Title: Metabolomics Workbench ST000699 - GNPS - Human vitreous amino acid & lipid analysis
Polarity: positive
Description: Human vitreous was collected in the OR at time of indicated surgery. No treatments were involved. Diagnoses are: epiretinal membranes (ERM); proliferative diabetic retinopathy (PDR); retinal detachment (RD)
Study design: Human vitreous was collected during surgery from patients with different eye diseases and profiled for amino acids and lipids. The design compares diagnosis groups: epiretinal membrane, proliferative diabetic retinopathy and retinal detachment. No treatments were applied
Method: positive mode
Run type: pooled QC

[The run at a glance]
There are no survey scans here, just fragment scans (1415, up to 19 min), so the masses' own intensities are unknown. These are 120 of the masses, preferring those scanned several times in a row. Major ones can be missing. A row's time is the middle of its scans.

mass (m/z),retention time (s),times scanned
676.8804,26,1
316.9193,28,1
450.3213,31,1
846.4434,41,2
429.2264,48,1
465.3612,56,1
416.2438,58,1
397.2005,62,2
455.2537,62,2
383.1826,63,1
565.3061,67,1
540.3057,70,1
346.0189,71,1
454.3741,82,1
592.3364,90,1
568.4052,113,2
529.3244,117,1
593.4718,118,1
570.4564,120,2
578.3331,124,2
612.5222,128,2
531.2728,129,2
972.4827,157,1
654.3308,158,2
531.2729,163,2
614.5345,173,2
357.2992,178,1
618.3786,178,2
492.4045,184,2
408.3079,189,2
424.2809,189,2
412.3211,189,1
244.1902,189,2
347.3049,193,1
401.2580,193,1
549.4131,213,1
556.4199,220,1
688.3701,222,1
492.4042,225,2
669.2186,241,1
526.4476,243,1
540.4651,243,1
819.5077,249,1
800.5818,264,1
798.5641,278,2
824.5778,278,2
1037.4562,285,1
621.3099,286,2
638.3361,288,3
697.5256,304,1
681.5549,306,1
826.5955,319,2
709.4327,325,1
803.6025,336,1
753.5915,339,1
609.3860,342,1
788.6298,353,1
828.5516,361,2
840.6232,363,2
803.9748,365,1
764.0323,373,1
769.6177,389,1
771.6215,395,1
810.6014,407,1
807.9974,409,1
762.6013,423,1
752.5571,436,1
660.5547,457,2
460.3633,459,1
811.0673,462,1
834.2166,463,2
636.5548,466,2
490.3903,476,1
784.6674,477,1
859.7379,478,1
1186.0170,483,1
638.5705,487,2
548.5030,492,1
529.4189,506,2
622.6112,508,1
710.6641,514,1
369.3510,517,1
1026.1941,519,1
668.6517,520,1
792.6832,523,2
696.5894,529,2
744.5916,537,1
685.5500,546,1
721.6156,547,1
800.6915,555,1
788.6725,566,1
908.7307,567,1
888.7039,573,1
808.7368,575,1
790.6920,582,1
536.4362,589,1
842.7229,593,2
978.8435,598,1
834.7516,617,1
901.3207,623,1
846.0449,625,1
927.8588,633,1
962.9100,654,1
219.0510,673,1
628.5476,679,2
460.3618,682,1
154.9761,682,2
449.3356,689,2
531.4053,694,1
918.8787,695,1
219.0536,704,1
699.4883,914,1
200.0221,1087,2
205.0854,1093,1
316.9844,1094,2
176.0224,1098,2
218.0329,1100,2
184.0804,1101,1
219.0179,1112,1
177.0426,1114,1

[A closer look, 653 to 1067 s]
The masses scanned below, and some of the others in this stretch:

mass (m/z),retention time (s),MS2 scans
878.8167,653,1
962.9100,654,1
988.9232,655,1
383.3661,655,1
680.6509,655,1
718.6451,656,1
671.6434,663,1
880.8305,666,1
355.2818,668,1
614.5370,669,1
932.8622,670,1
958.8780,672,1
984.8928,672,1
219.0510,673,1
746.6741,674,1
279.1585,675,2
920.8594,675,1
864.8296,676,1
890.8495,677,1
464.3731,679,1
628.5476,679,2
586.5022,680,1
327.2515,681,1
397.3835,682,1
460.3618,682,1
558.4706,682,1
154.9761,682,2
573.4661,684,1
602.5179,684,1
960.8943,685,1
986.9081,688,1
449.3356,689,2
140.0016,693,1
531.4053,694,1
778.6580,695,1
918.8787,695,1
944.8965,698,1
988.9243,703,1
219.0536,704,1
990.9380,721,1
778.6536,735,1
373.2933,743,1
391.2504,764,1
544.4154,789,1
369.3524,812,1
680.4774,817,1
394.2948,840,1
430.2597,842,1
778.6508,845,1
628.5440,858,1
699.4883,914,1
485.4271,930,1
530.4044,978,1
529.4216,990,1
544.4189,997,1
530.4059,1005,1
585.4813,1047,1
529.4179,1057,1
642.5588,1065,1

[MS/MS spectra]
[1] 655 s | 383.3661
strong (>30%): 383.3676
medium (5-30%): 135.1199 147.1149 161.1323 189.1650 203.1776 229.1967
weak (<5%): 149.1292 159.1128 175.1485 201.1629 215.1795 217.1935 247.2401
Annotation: The ion is C28H47+.

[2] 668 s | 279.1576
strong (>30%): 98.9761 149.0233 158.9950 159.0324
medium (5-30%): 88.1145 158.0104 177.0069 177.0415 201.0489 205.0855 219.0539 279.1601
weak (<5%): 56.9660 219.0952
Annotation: Probably not a sample metabolite as such: calcium adduct ion, CaC10H27N2O4+.

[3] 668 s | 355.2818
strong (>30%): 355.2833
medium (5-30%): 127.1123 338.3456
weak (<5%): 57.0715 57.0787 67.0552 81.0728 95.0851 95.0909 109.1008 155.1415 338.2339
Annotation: Ion formula probably C21H39O4+. Possibly formed in the source.

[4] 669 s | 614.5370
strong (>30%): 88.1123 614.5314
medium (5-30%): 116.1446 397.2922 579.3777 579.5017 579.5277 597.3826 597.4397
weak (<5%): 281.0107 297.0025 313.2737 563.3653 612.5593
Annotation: Precursor loses H2O + NH3 to 579.5017. Low-mass fragments fit 88.1123 C5H14N+.

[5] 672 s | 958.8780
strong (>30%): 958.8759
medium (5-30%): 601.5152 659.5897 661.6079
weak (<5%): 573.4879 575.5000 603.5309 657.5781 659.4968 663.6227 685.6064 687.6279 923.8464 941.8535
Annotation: The ion is C61H116NO6+.

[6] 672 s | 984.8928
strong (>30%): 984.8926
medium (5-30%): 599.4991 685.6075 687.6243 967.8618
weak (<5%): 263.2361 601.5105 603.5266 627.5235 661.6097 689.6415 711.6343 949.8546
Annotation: The ion is C63H118NO6+.

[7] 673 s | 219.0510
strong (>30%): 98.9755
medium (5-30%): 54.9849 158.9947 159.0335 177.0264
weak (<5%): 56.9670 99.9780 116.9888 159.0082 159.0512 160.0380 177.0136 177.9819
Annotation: Likely metal adduct ion.

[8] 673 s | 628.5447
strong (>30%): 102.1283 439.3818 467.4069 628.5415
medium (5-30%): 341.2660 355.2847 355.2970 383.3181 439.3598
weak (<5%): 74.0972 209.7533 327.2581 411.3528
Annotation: Low-mass fragments fit 102.1283 C6H16N+, 74.0972 C4H12N+.

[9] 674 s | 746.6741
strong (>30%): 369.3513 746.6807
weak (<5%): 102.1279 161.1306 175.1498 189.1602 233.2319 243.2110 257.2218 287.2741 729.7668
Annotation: Likely the lipid CE 24:4 (C51H84O2, [M+NH4]+).
Assigned peaks: 746.6807 = C51H88NO2+ (precursor) | 369.3513 = C27H45+

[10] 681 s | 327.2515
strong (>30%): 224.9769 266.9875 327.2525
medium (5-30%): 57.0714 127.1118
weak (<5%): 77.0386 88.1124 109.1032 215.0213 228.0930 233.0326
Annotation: Ion formula probably C19H35O4+. Possibly formed in the source.

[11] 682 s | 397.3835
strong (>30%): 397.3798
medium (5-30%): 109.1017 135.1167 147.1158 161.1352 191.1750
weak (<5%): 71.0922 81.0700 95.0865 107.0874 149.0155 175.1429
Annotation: Low-mass fragments fit 135.1167 C10H15+, 109.1017 C8H13+, 95.0865 C7H11+, 81.0700 C6H9+.

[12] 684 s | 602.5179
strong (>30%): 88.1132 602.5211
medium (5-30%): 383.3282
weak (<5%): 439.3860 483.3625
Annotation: Ion formula probably C35H70NO6+. What was isolated is the M+2 isotope of that ion.

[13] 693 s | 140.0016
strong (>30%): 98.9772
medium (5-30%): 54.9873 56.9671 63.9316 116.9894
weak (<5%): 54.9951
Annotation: Likely inorganic or metal-containing ion.

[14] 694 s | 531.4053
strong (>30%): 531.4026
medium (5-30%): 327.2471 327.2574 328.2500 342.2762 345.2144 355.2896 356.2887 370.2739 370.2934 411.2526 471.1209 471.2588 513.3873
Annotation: No confident match or formula.

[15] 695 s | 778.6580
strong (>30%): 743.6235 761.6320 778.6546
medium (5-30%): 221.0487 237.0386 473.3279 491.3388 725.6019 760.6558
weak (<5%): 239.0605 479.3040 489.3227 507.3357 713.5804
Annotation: Precursor loses NH3 to 761.6320, H2O + NH3 to 743.6235.

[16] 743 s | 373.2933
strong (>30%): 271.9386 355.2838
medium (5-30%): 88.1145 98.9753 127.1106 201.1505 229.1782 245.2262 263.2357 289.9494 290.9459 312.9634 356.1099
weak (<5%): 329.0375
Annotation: Ion formula probably C21H41O5+.

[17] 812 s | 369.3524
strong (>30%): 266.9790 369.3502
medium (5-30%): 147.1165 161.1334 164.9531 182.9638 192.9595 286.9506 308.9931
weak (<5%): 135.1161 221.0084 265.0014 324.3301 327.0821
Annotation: Low-mass fragments fit 161.1334 C12H17+, 147.1165 C11H15+.

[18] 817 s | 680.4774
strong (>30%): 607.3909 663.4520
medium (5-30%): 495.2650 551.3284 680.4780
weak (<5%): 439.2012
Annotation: Likely Tris(2,4-di-tert-butylphenyl)phosphate, CC(C)(C)c1ccc(OP(=O)(Oc2ccc(C(C)(C)C)cc2C(C)(C)C)Oc2ccc(C(C)(C)C)cc2C(C)(C)C)c(C(C)(C)C)c1 or a close isomer (C42H63O4P, [M+NH4]+).
Ranked candidates for C42H63O4P [M+NH4]+: 0.36 Tris(2,4-di-tert-butylphenyl)phosphate, CC(C)(C)c1ccc(OP(=O)(Oc2ccc(C(C)(C)C)cc2C(C)(C)C)Oc2ccc(C(C)(C)C)cc2C(C)(C)C)c(C(C)(C)C)c1 | 0.04 tris(3,5-ditert-butylphenyl) phosphate, CC(C)(C)c1cc(OP(=O)(Oc2cc(C(C)(C)C)cc(C(C)(C)C)c2)Oc2cc(C(C)(C)C)cc(C(C)(C)C)c2)cc(C(C)(C)C)c1 | 0.60 none of these
Assigned peaks: 680.4780 = C42H67NO4P+ (precursor) | 663.4520 = C42H64O4P+ (NH3 lost) | 607.3909 = C38H56O4P+ (C4H11N lost) | 551.3284 = C34H48O4P+ (C8H19N lost) | 495.2650 = C30H40O4P+ (C12H27N lost)

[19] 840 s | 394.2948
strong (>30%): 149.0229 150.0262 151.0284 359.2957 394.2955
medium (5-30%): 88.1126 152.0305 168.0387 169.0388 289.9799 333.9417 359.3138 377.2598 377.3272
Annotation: Low-mass fragments fit 88.1126 C5H14N+.

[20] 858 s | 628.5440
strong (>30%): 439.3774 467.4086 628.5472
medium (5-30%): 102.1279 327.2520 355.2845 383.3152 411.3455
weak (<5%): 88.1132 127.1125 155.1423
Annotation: Low-mass fragments fit 102.1279 C6H16N+. Candidate ion formulas, none certain: C37H75NO4P+ 0.13.

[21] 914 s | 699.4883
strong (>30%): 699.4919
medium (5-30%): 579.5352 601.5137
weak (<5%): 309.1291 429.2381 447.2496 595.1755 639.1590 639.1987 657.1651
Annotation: C37H73NaO8P+; most likely C37H73O8P as [M+Na]+. No structure assigned. Class: Glycerophospholipids.
Assigned peaks: 699.4919 = C37H73NaO8P+ (precursor) | 601.5137 = C37H70NaO4+ (H3PO4 lost) | 579.5352 = C35H72NaO4+ (C2HO4P lost)

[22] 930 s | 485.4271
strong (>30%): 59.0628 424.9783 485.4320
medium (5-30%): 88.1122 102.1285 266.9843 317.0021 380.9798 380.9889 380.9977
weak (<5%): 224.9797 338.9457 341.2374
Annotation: Low-mass fragments fit 102.1285 C6H16N+, 88.1122 C5H14N+.

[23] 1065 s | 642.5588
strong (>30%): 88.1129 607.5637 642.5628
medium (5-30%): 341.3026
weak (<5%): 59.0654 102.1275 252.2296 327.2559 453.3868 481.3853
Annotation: Low-mass fragments fit 102.1275 C6H16N+, 88.1129 C5H14N+.

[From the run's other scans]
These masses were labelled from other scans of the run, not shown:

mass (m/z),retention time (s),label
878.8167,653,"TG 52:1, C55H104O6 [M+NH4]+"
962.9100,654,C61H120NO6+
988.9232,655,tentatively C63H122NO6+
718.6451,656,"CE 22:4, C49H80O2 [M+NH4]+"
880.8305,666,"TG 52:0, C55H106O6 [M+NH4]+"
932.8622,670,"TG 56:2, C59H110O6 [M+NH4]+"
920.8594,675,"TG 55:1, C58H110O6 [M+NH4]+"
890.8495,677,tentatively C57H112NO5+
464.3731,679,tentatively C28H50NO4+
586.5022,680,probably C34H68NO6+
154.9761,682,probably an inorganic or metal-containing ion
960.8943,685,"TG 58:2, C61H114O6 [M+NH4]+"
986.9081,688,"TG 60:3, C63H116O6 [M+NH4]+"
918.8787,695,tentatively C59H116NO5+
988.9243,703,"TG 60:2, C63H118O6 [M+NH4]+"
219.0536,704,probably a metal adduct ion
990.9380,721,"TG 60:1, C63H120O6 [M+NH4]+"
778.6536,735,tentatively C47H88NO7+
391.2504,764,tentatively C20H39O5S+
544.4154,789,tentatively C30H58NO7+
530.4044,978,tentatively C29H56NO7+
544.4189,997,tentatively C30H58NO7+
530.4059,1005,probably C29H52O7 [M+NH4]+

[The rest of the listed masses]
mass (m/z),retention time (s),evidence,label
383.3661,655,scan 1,probably C28H47+
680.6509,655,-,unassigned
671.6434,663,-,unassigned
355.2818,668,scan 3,tentatively C21H39O4+
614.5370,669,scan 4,unassigned
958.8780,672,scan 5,probably C61H116NO6+
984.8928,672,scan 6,probably C63H118NO6+
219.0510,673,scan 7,probably a metal adduct ion
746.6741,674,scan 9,"likely CE 24:4, C51H84O2 [M+NH4]+"
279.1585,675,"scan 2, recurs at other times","probably a calcium adduct ion (perhaps background, or a peak's tail)"
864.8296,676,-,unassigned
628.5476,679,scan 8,unassigned
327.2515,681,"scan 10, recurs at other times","tentatively C19H35O4+ (perhaps background, or a peak's tail)"
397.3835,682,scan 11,unassigned
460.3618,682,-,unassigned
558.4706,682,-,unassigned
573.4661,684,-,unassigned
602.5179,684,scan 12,perhaps an isotope peak of C35H70NO6+
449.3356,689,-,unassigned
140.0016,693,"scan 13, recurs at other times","probably an inorganic or metal-containing ion (perhaps background, or a peak's tail)"
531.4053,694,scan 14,unassigned
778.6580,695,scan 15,unassigned
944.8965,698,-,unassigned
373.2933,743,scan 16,tentatively C21H41O5+
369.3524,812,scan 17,unassigned
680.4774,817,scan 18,"likely Tris(2,4-di-tert-butylphenyl)phosphate or an isomer, C42H63O4P [M+NH4]+, usually a lab contaminant"
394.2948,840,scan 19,unassigned
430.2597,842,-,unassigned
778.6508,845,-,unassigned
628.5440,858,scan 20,unassigned
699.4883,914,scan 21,probably C37H73O8P [M+Na]+
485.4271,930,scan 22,unassigned
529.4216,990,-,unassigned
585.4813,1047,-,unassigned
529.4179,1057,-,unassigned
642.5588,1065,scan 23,unassigned